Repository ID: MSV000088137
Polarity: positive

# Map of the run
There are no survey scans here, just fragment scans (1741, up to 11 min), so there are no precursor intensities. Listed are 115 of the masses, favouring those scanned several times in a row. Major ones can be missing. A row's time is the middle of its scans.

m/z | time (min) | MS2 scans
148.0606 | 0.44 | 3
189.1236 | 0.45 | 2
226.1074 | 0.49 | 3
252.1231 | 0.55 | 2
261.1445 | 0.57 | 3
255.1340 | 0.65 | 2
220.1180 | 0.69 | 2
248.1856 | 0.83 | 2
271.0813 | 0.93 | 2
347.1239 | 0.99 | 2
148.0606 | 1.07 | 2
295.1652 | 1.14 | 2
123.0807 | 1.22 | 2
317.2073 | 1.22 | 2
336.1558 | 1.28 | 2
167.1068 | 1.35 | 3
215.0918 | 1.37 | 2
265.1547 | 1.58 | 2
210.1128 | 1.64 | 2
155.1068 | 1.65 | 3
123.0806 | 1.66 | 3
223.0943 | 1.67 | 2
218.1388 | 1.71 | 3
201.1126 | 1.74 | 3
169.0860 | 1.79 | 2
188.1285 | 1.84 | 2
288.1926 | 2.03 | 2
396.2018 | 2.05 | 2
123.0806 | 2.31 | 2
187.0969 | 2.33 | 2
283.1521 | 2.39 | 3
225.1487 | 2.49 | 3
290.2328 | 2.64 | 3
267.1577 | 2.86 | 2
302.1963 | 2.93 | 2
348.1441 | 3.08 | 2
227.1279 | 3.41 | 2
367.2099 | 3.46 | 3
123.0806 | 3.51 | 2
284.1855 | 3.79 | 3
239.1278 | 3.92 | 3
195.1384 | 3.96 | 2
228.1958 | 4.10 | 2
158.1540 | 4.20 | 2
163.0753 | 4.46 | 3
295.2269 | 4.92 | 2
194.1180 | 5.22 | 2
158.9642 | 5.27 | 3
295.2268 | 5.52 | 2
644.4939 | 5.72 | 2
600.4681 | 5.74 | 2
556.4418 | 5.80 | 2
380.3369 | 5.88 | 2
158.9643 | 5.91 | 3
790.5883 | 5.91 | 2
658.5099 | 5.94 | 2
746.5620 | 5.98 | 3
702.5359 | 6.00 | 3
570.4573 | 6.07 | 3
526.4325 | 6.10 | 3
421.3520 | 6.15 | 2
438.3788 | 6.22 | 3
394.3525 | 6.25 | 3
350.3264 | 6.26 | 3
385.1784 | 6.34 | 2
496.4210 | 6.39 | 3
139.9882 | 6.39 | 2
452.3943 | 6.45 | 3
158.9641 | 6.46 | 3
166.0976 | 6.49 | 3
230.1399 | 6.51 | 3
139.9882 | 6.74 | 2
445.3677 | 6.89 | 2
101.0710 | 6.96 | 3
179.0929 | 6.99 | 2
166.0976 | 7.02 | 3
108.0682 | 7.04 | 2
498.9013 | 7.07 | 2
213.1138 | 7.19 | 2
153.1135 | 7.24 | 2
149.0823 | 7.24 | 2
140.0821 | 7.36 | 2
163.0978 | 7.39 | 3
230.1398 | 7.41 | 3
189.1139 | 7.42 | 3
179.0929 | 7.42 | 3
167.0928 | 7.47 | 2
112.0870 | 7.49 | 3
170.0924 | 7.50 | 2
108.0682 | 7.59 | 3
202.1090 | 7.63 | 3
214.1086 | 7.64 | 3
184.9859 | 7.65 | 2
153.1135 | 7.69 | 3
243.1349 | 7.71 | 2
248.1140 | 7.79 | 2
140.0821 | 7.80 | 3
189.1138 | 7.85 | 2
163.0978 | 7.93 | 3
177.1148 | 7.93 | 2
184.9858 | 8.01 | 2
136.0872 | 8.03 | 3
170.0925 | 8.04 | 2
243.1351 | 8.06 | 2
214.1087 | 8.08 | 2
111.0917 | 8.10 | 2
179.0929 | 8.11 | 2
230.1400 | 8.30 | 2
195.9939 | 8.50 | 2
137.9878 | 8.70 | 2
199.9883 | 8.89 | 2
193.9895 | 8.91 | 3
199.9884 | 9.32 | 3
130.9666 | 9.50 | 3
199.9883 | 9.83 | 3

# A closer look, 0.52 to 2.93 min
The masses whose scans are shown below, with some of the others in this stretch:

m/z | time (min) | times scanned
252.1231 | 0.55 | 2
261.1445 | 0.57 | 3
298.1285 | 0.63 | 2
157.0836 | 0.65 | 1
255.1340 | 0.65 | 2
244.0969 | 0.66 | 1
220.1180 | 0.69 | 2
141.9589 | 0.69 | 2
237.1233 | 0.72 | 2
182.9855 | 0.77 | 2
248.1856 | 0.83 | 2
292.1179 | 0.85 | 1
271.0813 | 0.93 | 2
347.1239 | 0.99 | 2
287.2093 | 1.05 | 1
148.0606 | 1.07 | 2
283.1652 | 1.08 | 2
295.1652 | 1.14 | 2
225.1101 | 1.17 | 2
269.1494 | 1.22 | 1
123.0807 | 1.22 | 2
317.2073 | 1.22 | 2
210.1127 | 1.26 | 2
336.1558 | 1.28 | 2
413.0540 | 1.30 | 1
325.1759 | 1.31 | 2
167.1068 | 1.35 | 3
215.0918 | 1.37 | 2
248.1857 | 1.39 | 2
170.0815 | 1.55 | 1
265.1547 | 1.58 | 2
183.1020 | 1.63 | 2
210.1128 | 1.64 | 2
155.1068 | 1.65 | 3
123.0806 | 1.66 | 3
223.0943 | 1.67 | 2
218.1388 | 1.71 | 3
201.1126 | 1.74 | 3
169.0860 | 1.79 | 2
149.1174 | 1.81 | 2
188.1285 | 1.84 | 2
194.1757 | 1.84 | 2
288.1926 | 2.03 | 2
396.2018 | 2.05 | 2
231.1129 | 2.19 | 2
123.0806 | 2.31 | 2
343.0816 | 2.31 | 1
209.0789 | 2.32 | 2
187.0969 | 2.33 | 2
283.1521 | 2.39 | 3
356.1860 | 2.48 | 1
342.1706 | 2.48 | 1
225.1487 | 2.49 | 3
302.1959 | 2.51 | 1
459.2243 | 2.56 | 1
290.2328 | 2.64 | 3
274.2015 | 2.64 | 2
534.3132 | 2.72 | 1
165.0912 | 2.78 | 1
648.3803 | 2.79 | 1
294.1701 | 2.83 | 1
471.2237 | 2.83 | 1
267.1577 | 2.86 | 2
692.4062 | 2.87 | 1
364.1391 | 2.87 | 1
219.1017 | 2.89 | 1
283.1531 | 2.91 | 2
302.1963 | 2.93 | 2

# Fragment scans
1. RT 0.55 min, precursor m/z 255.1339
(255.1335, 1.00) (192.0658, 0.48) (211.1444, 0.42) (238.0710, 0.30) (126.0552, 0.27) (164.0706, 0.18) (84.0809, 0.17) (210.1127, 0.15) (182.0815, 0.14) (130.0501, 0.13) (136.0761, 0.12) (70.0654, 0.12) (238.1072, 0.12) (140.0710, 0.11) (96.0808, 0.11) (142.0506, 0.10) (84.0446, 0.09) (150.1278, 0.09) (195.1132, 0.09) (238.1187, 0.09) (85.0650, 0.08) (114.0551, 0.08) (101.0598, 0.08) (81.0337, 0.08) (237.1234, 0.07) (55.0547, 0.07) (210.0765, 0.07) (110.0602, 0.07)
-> Tentative composition C12H19N2O4+. Likely class: Carboxylic acids and derivatives. A better scan would help confirm this.
Fragment ions:
  m/z 255.1335 C12H19N2O4+ precursor
  m/z 238.1072 C12H16NO4+ loss of NH3
  m/z 237.1234 C12H17N2O3+ loss of H2O
  m/z 211.1444 C11H19N2O2+ loss of CO2
  m/z 210.1127 C11H16NO3+ loss of CH3NO
  m/z 210.0765 C10H12NO4+ loss of C2H7N
  m/z 195.1132 C10H15N2O2+ loss of C2H4O2
  m/z 192.0658 C10H10NO3+
  m/z 182.0815 C9H12NO3+ loss of C3H7NO
  m/z 164.0706 C9H10NO2+ loss of C3H9NO2
  m/z 150.1278 C10H16N+ loss of C2H3NO4
  m/z 142.0506 C6H8NO3+ loss of C6H11NO
  m/z 140.0710 C7H10NO2+ loss of C5H9NO2
  m/z 136.0761 C8H10NO+ loss of C4H9NO3
  m/z 130.0501 C5H8NO3+ loss of C7H11NO
  m/z 126.0552 C6H8NO2+ loss of C6H11NO2
  m/z 114.0551 C5H8NO2+ loss of C7H11NO2
  m/z 110.0602 C6H8NO+ loss of C6H11NO3
  m/z 101.0598 C5H9O2+ loss of C7H10N2O2
  m/z 96.0808 C6H10N+ loss of C6H9NO4
  m/z 85.0650 C5H9O+ loss of C7H10N2O3
  m/z 84.0809 C5H10N+ loss of C7H9NO4
  m/z 84.0446 C4H6NO+ loss of C8H13NO3
  m/z 81.0337 C5H5O+ loss of C7H14N2O3
  m/z 70.0654 C4H8N+ loss of C8H11NO4
  m/z 55.0547 C4H7+

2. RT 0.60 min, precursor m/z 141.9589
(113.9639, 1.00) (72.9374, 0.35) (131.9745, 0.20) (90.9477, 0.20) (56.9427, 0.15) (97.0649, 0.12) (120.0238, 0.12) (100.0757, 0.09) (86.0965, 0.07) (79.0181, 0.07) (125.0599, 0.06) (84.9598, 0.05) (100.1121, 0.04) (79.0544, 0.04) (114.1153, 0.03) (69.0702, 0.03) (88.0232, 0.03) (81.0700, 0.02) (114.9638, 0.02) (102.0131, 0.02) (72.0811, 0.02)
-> Reads as inorganic or metal-containing ion.

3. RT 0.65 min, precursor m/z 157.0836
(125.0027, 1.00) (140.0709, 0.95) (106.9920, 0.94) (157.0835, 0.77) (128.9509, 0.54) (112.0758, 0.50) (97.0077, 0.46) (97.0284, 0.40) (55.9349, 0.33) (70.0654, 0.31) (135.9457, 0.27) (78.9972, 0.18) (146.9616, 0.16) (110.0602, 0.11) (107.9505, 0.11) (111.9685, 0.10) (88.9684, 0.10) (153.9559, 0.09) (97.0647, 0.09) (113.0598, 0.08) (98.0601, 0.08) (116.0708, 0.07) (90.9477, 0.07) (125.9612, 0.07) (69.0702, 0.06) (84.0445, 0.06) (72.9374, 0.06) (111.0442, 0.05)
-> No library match. No confident formula. By mass alone: 116.0708 C5H10NO2+, 113.0598 C6H9O2+, 112.0758 C6H10NO+, 111.0442 C6H7O2+, 110.0602 C6H8NO+, 98.0601 C5H8NO+, 97.0284 C5H5O2+, 84.0445 C4H6NO+.

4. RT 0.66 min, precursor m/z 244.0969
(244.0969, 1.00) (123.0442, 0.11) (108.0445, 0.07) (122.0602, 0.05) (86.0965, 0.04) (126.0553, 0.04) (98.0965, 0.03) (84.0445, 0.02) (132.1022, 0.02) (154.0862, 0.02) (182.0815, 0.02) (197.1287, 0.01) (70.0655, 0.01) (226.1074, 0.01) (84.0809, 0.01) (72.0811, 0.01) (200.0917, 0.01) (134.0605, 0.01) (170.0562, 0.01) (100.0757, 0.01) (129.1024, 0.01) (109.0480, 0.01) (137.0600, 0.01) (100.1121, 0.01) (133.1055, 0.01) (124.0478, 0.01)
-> C14H14NO3+; most likely C14H13NO3 as [M+H]+. No structure assigned.
Fragment ions:
  m/z 244.0969 C14H14NO3+ precursor
  m/z 137.0600 C8H9O2+ loss of C6H5NO
  m/z 134.0605 C8H8NO+ loss of C6H6O2
  m/z 126.0553 C6H8NO2+ loss of C8H6O
  m/z 123.0442 C7H7O2+ loss of C7H7NO
  m/z 122.0602 C7H8NO+ loss of C7H6O2
  m/z 108.0445 C6H6NO+ loss of C8H8O2
  m/z 84.0445 C4H6NO+ loss of C10H8O2
  m/z 70.0655 C4H8N+ loss of C10H6O3

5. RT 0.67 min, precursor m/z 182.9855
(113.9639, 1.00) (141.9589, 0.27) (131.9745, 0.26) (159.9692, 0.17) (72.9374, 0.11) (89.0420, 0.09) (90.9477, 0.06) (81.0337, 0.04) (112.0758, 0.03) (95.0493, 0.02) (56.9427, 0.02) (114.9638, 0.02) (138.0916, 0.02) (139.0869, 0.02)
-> Reads as inorganic or metal-containing ion.

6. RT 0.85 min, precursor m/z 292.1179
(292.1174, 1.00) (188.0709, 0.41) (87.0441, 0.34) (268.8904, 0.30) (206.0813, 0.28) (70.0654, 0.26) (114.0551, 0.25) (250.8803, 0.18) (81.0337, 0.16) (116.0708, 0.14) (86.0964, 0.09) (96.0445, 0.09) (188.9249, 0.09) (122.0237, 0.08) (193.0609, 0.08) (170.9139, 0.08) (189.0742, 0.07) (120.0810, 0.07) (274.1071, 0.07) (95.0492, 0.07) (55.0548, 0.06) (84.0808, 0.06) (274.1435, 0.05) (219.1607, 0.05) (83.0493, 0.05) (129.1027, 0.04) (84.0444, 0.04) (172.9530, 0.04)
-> Tentative composition C15H18NO5+. A better scan would help confirm this.
Fragment ions:
  m/z 292.1174 C15H18NO5+ precursor
  m/z 274.1071 C15H16NO4+ loss of H2O
  m/z 206.0813 C11H12NO3+ loss of C4H6O2
  m/z 188.0709 C11H10NO2+ loss of C4H8O3
  m/z 122.0237 C6H4NO2+ loss of C9H14O3
  m/z 120.0810 C8H10N+ loss of C7H8O5
  m/z 116.0708 C5H10NO2+ loss of C10H8O3
  m/z 114.0551 C5H8NO2+ loss of C10H10O3
  m/z 96.0445 C5H6NO+ loss of C10H12O4
  m/z 95.0492 C6H7O+ loss of C9H11NO4
  m/z 87.0441 C4H7O2+
  m/z 86.0964 C5H12N+
  m/z 84.0808 C5H10N+
  m/z 84.0444 C4H6NO+
  m/z 83.0493 C5H7O+
  m/z 81.0337 C5H5O+
  m/z 70.0654 C4H8N+
  m/z 55.0548 C4H7+

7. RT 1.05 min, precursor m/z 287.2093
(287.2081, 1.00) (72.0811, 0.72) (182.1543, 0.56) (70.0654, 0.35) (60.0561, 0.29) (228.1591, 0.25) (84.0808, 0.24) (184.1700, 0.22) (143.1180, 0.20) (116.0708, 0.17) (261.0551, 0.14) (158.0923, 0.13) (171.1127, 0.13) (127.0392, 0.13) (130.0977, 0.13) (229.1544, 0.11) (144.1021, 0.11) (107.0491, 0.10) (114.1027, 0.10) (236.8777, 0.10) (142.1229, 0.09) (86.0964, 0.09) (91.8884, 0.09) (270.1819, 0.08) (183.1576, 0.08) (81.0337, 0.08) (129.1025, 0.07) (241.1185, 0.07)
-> Tentative composition C13H27N4O3+.
Fragment ions:
  m/z 287.2081 C13H27N4O3+ precursor
  m/z 270.1819 C13H24N3O3+ loss of NH3
  m/z 229.1544 C11H21N2O3+ loss of C2H6N2
  m/z 228.1591 C12H22NO3+ loss of CH5N3
  m/z 184.1700 C11H22NO+ loss of C2H5N3O2
  m/z 182.1543 C11H20NO+ loss of C2H7N3O2
  m/z 171.1127 C8H15N2O2+ loss of C5H12N2O
  m/z 158.0923 C6H12N3O2+ loss of C7H15NO
  m/z 144.1021 C7H14NO2+ loss of C6H13N3O
  m/z 143.1180 C7H15N2O+ loss of C6H12N2O2
  m/z 142.1229 C8H16NO+ loss of C5H11N3O2
  m/z 130.0977 C5H12N3O+ loss of C8H15NO2
  m/z 129.1025 C6H13N2O+ loss of C7H14N2O2
  m/z 127.0392 C6H7O3+ loss of C7H20N4
  m/z 116.0708 C5H10NO2+ loss of C8H17N3O
  m/z 114.1027 C5H12N3+ loss of C8H15NO3
  m/z 107.0491 C7H7O+
  m/z 86.0964 C5H12N+
  m/z 84.0808 C5H10N+
  m/z 81.0337 C5H5O+
  m/z 72.0811 C4H10N+
  m/z 70.0654 C4H8N+

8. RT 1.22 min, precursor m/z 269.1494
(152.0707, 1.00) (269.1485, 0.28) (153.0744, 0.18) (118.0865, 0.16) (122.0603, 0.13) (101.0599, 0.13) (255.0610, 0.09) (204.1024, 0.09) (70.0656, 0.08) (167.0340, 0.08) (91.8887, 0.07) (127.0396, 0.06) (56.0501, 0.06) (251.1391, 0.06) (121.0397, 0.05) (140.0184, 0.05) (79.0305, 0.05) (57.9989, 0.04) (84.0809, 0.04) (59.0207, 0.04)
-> Tentative composition C13H21N2O4+.
Fragment ions:
  m/z 269.1485 C13H21N2O4+ precursor
  m/z 251.1391 C13H19N2O3+ loss of H2O
  m/z 204.1024 C12H14NO2+
  m/z 167.0340 C8H7O4+ loss of C5H14N2
  m/z 152.0707 C8H10NO2+ loss of C5H11NO2
  m/z 127.0396 C6H7O3+ loss of C7H14N2O
  m/z 122.0603 C7H8NO+ loss of C6H13NO3
  m/z 121.0397 C6H5N2O+ loss of C7H16O3
  m/z 118.0865 C5H12NO2+ loss of C8H9NO2
  m/z 101.0599 C5H9O2+ loss of C8H12N2O2
  m/z 84.0809 C5H10N+ loss of C8H11NO4
  m/z 70.0656 C4H8N+ loss of C9H13NO4
  m/z 56.0501 C3H6N+
Structure candidates for C13H20N2O4 [M+H]+, most likely first:
  Cc1ncc(CO)c(CNC(C(=O)O)C(C)C)c1O 0.32
  something else 0.68

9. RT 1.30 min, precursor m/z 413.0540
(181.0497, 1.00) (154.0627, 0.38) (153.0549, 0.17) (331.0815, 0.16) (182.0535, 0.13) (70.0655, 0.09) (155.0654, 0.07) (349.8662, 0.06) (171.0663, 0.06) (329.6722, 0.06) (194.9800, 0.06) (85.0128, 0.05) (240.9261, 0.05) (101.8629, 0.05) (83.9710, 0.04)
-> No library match. No confident formula. By mass alone: 171.0663 C9H7N4+, 153.0549 C8H9O3+, 70.0655 C4H8N+.

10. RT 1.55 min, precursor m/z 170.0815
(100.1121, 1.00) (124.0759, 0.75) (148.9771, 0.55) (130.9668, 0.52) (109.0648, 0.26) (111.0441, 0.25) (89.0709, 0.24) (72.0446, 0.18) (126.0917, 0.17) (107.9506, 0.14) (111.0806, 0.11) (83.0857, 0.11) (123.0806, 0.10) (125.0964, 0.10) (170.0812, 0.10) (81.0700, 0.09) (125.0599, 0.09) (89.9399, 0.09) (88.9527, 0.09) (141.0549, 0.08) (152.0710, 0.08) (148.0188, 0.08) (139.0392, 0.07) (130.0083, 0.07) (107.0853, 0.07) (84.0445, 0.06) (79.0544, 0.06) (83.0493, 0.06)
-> Tentative composition C8H12NO3+. Much of the strong signal is not assigned to this ion.

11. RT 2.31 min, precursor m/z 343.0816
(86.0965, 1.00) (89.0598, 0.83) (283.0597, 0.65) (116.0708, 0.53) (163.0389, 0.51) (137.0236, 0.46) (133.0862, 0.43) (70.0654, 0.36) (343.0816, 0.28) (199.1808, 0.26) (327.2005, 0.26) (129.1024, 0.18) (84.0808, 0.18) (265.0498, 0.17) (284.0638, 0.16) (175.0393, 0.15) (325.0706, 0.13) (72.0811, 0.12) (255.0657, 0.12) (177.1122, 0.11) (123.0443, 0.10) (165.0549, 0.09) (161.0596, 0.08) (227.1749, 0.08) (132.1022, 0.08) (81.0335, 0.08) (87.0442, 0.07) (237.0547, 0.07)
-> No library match. No confident formula. Neutral losses: H2O to 325.0706, C2H4O2 to 283.0597. By mass alone: 133.0862 C6H13O3+, 132.1022 C6H14NO2+, 129.1024 C6H13N2O+, 123.0443 C7H7O2+, 116.0708 C5H10NO2+, 89.0598 C4H9O2+, 87.0442 C4H7O2+, 86.0965 C5H12N+, 84.0808 C5H10N+, 81.0335 C5H5O+, 72.0811 C4H10N+, 70.0654 C4H8N+. Commonly read as 133.0862 (polyethylene glycol unit), 89.0598 (polyethylene glycol unit), 86.0965 (leucine or isoleucine immonium), though other structures fit.

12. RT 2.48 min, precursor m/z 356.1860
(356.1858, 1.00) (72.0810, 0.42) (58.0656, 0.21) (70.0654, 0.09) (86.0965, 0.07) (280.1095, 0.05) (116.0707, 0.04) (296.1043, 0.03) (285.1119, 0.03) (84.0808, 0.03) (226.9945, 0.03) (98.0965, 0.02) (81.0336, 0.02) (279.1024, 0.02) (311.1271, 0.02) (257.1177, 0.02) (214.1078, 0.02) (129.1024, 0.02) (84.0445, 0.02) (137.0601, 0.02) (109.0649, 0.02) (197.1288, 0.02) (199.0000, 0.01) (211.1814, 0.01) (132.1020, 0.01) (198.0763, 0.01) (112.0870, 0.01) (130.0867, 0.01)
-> The ion is C21H26NO4+. A better scan would help confirm this.
Fragment ions:
  m/z 356.1858 C21H26NO4+ precursor
  m/z 311.1271 C19H19O4+ loss of C2H7N
  m/z 285.1119 C17H17O4+ loss of C4H9N
  m/z 280.1095 C18H16O3+•
  m/z 279.1024 C18H15O3+
  m/z 257.1177 C16H17O3+ loss of C5H9NO
  m/z 214.1078 C10H16NO4+ loss of C11H10
  m/z 116.0707 C5H10NO2+
  m/z 98.0965 C6H12N+
  m/z 86.0965 C5H12N+
  m/z 84.0808 C5H10N+
  m/z 81.0336 C5H5O+
  m/z 72.0810 C4H10N+
  m/z 70.0654 C4H8N+
  m/z 58.0656 C3H8N+

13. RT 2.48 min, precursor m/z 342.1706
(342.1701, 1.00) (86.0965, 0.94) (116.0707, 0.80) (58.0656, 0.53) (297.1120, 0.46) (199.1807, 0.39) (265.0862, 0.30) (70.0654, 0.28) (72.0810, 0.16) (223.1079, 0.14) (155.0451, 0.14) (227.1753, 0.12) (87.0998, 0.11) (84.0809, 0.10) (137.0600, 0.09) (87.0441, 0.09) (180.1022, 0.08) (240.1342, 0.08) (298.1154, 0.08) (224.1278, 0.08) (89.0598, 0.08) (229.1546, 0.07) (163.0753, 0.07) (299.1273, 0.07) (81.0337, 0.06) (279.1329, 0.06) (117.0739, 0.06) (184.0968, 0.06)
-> C20H24NO4+; most likely C20H24NO4 as [M]+. No structure assigned.
Fragment ions:
  m/z 342.1701 C20H24NO4+ precursor
  m/z 299.1273 C18H19O4+ loss of C2H5N
  m/z 297.1120 C18H17O4+ loss of C2H7N
  m/z 265.0862 C17H13O3+
  m/z 224.1278 C12H18NO3+ loss of C8H6O
  m/z 184.0968 C9H14NO3+ loss of C11H10O
  m/z 180.1022 C10H14NO2+ loss of C10H10O2
  m/z 163.0753 C10H11O2+ loss of C10H13NO2
  m/z 137.0600 C8H9O2+
  m/z 116.0707 C5H10NO2+
  m/z 87.0441 C4H7O2+
  m/z 86.0965 C5H12N+
  m/z 84.0809 C5H10N+
  m/z 81.0337 C5H5O+
  m/z 72.0810 C4H10N+
  m/z 70.0654 C4H8N+
  m/z 58.0656 C3H8N+
Structure candidates, most likely first:
  Magnoflorine, COc1cc2c3c(c1[O-])-c1c(ccc(OC)c1O)CC3[N+](C)(C)CC2 as [M]+ 0.11
  COc1cc2c(cc1O)CC1c3c(cc(O)c(OC)c3-2)CC[N+]1(C)C as [M]+ 0.07
  CCN1CCc2cc(OC)c(O)c3c2C1Cc1cc(O)c(OC)cc1-3 as [M+H]+ 0.06
  COc1ccc2c(c1O)-c1c(OC)c(O)cc3c1C(C2)[N+](C)(C)CC3 as [M]+ 0.05
  COc1cc2c3c(c1O)-c1c(ccc(O)c1OC)CC3[N+](C)(C)CC2 as [M]+ 0.04
  something else 0.67

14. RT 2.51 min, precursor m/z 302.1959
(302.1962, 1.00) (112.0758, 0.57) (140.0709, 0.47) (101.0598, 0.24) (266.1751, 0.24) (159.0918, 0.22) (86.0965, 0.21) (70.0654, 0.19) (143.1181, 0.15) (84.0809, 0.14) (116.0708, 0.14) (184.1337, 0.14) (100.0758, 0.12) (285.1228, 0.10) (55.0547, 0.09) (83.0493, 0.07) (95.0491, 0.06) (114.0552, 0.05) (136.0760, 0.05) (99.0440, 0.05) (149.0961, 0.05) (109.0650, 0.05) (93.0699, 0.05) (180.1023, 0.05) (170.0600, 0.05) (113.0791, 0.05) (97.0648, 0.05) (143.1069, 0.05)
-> Tentative composition C15H28NO5+. A better scan would help confirm this.
Fragment ions:
  m/z 302.1962 C15H28NO5+ precursor
  m/z 266.1751 C15H24NO3+ loss of 2 H2O
  m/z 184.1337 C10H18NO2+ loss of C5H10O3
  m/z 149.0961 C10H13O+
  m/z 143.1069 C8H15O2+ loss of C7H13NO3
  m/z 140.0709 C7H10NO2+ loss of C8H18O3
  m/z 136.0760 C8H10NO+
  m/z 116.0708 C5H10NO2+ loss of C10H18O3
  m/z 114.0552 C5H8NO2+ loss of C10H20O3
  m/z 112.0758 C6H10NO+ loss of C9H18O4
  m/z 109.0650 C7H9O+ loss of C8H19NO4
  m/z 101.0598 C5H9O2+
  m/z 100.0758 C5H10NO+
  m/z 99.0440 C5H7O2+
  m/z 97.0648 C6H9O+
  m/z 95.0491 C6H7O+
  m/z 93.0699 C7H9+
  m/z 86.0965 C5H12N+
  m/z 84.0809 C5H10N+
  m/z 83.0493 C5H7O+
  m/z 70.0654 C4H8N+
  m/z 55.0547 C4H7+

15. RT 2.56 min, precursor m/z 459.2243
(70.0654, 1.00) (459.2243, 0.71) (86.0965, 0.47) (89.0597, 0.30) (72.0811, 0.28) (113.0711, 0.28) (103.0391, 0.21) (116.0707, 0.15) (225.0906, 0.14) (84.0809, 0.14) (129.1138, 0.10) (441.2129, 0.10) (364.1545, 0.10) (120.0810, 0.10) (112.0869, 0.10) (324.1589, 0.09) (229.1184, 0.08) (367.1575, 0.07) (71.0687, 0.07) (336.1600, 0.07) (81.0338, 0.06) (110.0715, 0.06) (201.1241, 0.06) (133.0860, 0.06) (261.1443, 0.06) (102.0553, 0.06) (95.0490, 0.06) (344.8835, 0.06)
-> Tentative composition C23H31N4O6+. A better scan would help confirm this.
Fragment ions:
  m/z 459.2243 C23H31N4O6+ precursor
  m/z 441.2129 C23H29N4O5+ loss of H2O
  m/z 364.1545 C22H22NO4+
  m/z 336.1600 C21H22NO3+ loss of C2H9N3O3
  m/z 324.1589 C20H22NO3+ loss of C3H9N3O3
  m/z 261.1443 C11H21N2O5+ loss of C12H10N2O
  m/z 229.1184 C10H17N2O4+
  m/z 225.0906 C15H13O2+
  m/z 201.1241 C9H17N2O3+
  m/z 129.1138 C5H13N4+
  m/z 120.0810 C8H10N+
  m/z 116.0707 C5H10NO2+
  m/z 113.0711 C5H9N2O+
  m/z 112.0869 C5H10N3+
  m/z 110.0715 C5H8N3+
  m/z 103.0391 C4H7O3+
  m/z 102.0553 C4H8NO2+
  m/z 95.0490 C6H7O+
  m/z 86.0965 C5H12N+
  m/z 84.0809 C5H10N+
  m/z 81.0338 C5H5O+
  m/z 72.0811 C4H10N+
  m/z 70.0654 C4H8N+

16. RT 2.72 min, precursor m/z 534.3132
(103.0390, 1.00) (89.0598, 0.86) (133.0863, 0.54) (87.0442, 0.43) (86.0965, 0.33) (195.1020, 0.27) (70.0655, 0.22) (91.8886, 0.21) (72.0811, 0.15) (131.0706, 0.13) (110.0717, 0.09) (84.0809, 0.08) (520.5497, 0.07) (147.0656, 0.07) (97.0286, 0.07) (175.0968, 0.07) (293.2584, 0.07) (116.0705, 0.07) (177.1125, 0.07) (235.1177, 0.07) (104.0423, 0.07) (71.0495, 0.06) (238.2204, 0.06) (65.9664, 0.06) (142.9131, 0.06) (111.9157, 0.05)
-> Tentative composition C22H48NO13+.
Fragment ions:
  m/z 235.1177 C10H19O6+
  m/z 195.1020 C11H15O3+
  m/z 177.1125 C8H17O4+
  m/z 175.0968 C8H15O4+
  m/z 147.0656 C6H11O4+
  m/z 133.0863 C6H13O3+
  m/z 131.0706 C6H11O3+
  m/z 103.0390 C4H7O3+
  m/z 97.0286 C5H5O2+
  m/z 89.0598 C4H9O2+
  m/z 87.0442 C4H7O2+
  m/z 71.0495 C4H7O+

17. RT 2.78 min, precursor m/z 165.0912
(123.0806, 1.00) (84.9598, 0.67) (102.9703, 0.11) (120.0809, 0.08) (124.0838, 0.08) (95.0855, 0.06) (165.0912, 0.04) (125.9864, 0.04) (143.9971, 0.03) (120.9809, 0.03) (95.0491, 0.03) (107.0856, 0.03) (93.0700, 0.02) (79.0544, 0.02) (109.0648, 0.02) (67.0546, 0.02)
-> The ion is C10H13O2+. Possibly formed in the source.
Fragment ions:
  m/z 165.0912 C10H13O2+ precursor
  m/z 123.0806 C8H11O+ loss of C2H2O
  m/z 95.0855 C7H11+ loss of C3H2O2

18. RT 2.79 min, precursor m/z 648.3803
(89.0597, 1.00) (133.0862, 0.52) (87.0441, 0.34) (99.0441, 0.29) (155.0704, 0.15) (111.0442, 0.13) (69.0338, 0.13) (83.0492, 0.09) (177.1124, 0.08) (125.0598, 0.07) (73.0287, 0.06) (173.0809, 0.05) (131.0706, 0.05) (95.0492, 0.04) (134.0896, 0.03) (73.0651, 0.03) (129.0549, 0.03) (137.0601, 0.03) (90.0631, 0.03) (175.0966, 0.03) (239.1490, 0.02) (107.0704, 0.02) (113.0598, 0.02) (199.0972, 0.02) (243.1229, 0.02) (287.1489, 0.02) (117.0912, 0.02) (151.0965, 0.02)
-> C28H58NO15+; most likely C28H54O15 as [M+NH4]+. No structure assigned.
Fragment ions:
  m/z 177.1124 C8H17O4+
  m/z 173.0809 C8H13O4+
  m/z 155.0704 C8H11O3+
  m/z 133.0862 C6H13O3+
  m/z 131.0706 C6H11O3+
  m/z 125.0598 C7H9O2+
  m/z 111.0442 C6H7O2+
  m/z 99.0441 C5H7O2+
  m/z 95.0492 C6H7O+
  m/z 89.0597 C4H9O2+
  m/z 87.0441 C4H7O2+
  m/z 83.0492 C5H7O+
  m/z 73.0287 C3H5O2+
  m/z 69.0338 C4H5O+
Structure candidates for C28H54O15 [M+NH4]+, most likely first:
  OCCOCCOCCOCCOCCOCCOC1COC2C(OCCOCCOCCOCCOCCO)COC12 (in silico) 0.14
  something else 0.86

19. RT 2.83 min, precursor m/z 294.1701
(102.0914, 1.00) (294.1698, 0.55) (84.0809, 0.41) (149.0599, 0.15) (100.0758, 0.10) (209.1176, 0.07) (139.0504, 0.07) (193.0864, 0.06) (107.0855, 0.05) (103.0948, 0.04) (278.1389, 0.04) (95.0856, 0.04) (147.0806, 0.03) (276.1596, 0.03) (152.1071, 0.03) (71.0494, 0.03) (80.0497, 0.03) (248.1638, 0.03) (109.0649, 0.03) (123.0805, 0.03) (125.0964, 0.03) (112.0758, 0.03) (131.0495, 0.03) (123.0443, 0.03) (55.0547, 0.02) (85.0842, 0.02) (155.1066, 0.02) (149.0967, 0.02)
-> The ion is C16H24NO4+.
Fragment ions:
  m/z 294.1698 C16H24NO4+ precursor
  m/z 209.1176 C12H17O3+ loss of C4H7NO
  m/z 193.0864 C11H13O3+ loss of C5H11NO
  m/z 149.0599 C9H9O2+ loss of C7H15NO2
  m/z 107.0855 C8H11+ loss of C8H13NO4
  m/z 102.0914 C5H12NO+ loss of C11H12O3
  m/z 100.0758 C5H10NO+ loss of C11H14O3
  m/z 84.0809 C5H10N+

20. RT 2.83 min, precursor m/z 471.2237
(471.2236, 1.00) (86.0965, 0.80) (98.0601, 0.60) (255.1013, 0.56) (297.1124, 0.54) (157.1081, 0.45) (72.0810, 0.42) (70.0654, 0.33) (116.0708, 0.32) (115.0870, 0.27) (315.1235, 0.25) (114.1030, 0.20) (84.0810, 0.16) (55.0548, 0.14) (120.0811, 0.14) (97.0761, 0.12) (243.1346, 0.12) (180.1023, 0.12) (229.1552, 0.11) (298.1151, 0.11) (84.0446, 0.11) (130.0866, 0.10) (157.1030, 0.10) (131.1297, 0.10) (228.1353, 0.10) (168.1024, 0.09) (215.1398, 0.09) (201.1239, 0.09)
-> Tentative composition C24H31N4O6+. This ion alone may not settle the call.
Fragment ions:
  m/z 471.2236 C24H31N4O6+ precursor
  m/z 315.1235 C18H19O5+ loss of C6H12N4O
  m/z 297.1124 C18H17O4+ loss of C6H14N4O2
  m/z 255.1013 C16H15O3+
  m/z 243.1346 C11H19N2O4+
  m/z 229.1552 C11H21N2O3+
  m/z 228.1353 C10H18N3O3+
  m/z 215.1398 C10H19N2O3+
  m/z 201.1239 C9H17N2O3+
  m/z 180.1023 C10H14NO2+
  m/z 168.1024 C9H14NO2+
  m/z 157.1081 C6H13N4O+
  m/z 131.1297 C5H15N4+
  m/z 130.0866 C6H12NO2+
  m/z 120.0811 C8H10N+
  m/z 116.0708 C5H10NO2+
  m/z 115.0870 C5H11N2O+
  m/z 114.1030 C5H12N3+
  m/z 98.0601 C5H8NO+
  m/z 97.0761 C5H9N2+
  m/z 86.0965 C5H12N+
  m/z 84.0810 C5H10N+
  m/z 84.0446 C4H6NO+
  m/z 72.0810 C4H10N+
  m/z 70.0654 C4H8N+
  m/z 55.0548 C4H7+

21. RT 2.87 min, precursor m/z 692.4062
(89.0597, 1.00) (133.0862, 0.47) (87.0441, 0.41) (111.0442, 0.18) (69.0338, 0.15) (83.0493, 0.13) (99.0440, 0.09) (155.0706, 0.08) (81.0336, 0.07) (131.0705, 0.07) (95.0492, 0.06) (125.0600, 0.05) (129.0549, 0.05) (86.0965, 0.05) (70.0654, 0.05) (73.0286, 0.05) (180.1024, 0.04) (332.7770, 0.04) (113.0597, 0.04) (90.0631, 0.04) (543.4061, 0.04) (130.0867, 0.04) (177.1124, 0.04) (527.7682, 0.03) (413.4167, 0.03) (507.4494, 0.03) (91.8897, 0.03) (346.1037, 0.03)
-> C30H62NO16+; most likely C30H58O16 as [M+NH4]+. No structure assigned.
Fragment ions:
  m/z 180.1024 C10H14NO2+
  m/z 155.0706 C8H11O3+
  m/z 133.0862 C6H13O3+
  m/z 131.0705 C6H11O3+
  m/z 129.0549 C6H9O3+
  m/z 125.0600 C7H9O2+
  m/z 111.0442 C6H7O2+
  m/z 99.0440 C5H7O2+
  m/z 95.0492 C6H7O+
  m/z 89.0597 C4H9O2+
  m/z 87.0441 C4H7O2+
  m/z 83.0493 C5H7O+
  m/z 81.0336 C5H5O+
  m/z 73.0286 C3H5O2+
  m/z 69.0338 C4H5O+
Structure candidates for C30H58O16 [M+NH4]+, most likely first:
  OCCOCCOCCOCCOCCOCCOC1COC2C(OCCOCCOCCOCCOCCOCCO)COC12 (in silico) 0.13
  O=C(O)CCCCC(=O)OCCOCCOCCOCCOCCOCCOCCOCCOCCOCCOCCOCCO 0.05
  O=C(CCCCC(=O)OCCOCCOCCOCCOCCOCCO)OCCOCCOCCOCCOCCOCCO (in silico) 0.03
  something else 0.79

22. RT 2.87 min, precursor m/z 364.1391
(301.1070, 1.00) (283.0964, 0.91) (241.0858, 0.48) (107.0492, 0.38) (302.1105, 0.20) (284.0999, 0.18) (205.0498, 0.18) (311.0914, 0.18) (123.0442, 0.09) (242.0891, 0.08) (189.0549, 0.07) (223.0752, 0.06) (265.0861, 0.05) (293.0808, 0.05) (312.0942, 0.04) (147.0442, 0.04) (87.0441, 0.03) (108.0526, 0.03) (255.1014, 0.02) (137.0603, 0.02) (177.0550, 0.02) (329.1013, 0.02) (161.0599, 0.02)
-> C18H22NO7+; most likely C18H18O7 as [M+NH4]+. No structure assigned.
Fragment ions:
  m/z 311.0914 C18H15O5+ loss of 2 H2O + NH3
  m/z 301.1070 C17H17O5+ loss of CH5NO2
  m/z 293.0808 C18H13O4+
  m/z 283.0964 C17H15O4+
  m/z 265.0861 C17H13O3+
  m/z 241.0858 C15H13O3+ loss of C3H9NO4
  m/z 223.0752 C15H11O2+
  m/z 205.0498 C11H9O4+ loss of C7H13NO3
  m/z 189.0549 C11H9O3+ loss of C7H13NO4
  m/z 123.0442 C7H7O2+
  m/z 107.0492 C7H7O+

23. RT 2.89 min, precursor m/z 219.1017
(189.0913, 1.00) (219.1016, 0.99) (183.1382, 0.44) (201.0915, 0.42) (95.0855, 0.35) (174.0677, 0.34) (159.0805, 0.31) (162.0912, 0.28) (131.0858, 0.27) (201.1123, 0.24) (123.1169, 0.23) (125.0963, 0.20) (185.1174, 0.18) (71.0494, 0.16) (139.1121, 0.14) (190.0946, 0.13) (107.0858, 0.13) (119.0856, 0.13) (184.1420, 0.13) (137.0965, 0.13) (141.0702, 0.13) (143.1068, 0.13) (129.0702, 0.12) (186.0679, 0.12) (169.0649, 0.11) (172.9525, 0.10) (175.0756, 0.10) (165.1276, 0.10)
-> The ion is C13H15O3+.
Fragment ions:
  m/z 219.1016 C13H15O3+ precursor
  m/z 201.0915 C13H13O2+ loss of H2O
  m/z 189.0913 C12H13O2+ loss of CH2O
  m/z 186.0679 C12H10O2+•
  m/z 175.0756 C11H11O2+ loss of C2H4O
  m/z 174.0677 C11H10O2+•
  m/z 169.0649 C12H9O+
  m/z 159.0805 C11H11O+ loss of C2H4O2
  m/z 141.0702 C11H9+ loss of C2H6O3
  m/z 137.0965 C9H13O+ loss of C4H2O2
  m/z 131.0858 C10H11+ loss of C3H4O3
  m/z 129.0702 C10H9+ loss of C3H6O3
  m/z 119.0856 C9H11+ loss of C4H4O3
  m/z 107.0858 C8H11+ loss of C5H4O3
  m/z 95.0855 C7H11+ loss of C6H4O3
  m/z 71.0494 C4H7O+ loss of C9H8O2

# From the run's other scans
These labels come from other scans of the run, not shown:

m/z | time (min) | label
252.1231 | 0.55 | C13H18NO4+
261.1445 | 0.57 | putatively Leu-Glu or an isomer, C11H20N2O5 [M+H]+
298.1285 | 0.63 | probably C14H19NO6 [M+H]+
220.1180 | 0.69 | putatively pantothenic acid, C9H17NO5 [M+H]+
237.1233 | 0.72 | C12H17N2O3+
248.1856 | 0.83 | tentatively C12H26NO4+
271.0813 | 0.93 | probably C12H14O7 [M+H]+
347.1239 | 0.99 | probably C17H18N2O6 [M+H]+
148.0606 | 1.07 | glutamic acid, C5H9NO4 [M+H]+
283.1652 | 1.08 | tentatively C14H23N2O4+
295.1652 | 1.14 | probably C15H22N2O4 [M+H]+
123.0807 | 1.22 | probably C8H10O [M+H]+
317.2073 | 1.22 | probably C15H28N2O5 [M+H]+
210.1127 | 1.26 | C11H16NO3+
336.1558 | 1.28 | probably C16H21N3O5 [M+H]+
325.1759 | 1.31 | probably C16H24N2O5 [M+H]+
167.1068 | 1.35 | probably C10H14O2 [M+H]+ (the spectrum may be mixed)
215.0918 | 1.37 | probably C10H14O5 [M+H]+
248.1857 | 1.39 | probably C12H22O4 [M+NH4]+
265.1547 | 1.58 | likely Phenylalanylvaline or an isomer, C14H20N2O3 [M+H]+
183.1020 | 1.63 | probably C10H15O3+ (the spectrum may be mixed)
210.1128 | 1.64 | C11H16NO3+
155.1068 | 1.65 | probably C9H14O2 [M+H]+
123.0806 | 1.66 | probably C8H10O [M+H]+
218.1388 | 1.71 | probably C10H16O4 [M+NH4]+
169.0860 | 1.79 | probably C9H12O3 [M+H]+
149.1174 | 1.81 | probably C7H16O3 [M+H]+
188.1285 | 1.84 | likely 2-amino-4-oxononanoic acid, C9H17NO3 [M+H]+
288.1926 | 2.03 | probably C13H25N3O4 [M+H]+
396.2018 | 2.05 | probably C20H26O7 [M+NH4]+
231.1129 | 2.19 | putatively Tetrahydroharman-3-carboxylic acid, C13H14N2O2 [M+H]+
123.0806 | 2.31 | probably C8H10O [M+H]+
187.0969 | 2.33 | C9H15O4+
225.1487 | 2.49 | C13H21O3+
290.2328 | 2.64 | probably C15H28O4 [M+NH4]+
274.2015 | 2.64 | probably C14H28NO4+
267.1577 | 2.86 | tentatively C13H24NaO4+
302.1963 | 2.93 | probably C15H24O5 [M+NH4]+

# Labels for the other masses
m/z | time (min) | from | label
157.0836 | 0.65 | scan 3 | unassigned
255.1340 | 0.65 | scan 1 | tentatively C12H19N2O4+
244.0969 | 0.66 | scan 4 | probably C14H13NO3 [M+H]+
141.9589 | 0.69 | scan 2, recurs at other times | probably an inorganic or metal-containing ion (perhaps background, or a peak's tail)
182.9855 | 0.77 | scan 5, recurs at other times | probably an inorganic or metal-containing ion (perhaps background, or a peak's tail)
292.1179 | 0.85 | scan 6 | tentatively C15H18NO5+
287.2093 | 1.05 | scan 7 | tentatively C13H27N4O3+
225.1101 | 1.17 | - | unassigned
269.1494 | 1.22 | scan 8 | tentatively C13H21N2O4+
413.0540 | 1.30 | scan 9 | unassigned
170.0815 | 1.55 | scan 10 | tentatively C8H12NO3+ (the spectrum may be mixed)
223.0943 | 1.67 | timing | probably [M+Na]+ of the molecule that gives 218.1388 (C10H16O4)
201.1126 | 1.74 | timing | probably [M+H]+ of the molecule that gives 218.1388 (C10H16O4)
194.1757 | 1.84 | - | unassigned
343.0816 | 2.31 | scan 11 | unassigned
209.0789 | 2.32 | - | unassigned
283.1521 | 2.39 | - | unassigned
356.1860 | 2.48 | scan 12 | probably C21H26NO4+
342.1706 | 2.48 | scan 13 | probably C20H24NO4 [M]+
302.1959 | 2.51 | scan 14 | tentatively C15H28NO5+
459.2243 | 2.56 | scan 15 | tentatively C23H31N4O6+
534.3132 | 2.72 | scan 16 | tentatively C22H48NO13+
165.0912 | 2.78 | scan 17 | C10H13O2+
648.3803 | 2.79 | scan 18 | probably C28H54O15 [M+NH4]+, in a PEG-type series, so probably a contaminant
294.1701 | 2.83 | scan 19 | C16H24NO4+
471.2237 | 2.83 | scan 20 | tentatively C24H31N4O6+
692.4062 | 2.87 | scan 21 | probably C30H58O16 [M+NH4]+, in a PEG-type series, so probably a contaminant
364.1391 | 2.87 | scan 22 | probably C18H18O7 [M+NH4]+
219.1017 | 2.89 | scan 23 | C13H15O3+
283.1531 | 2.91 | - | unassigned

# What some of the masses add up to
- At 1.71 min, 3 masses probably come from one molecule, C10H16O4: 218.1388 [M+NH4]+, 201.1126 [M+H]+ and 223.0943 [M+Na]+.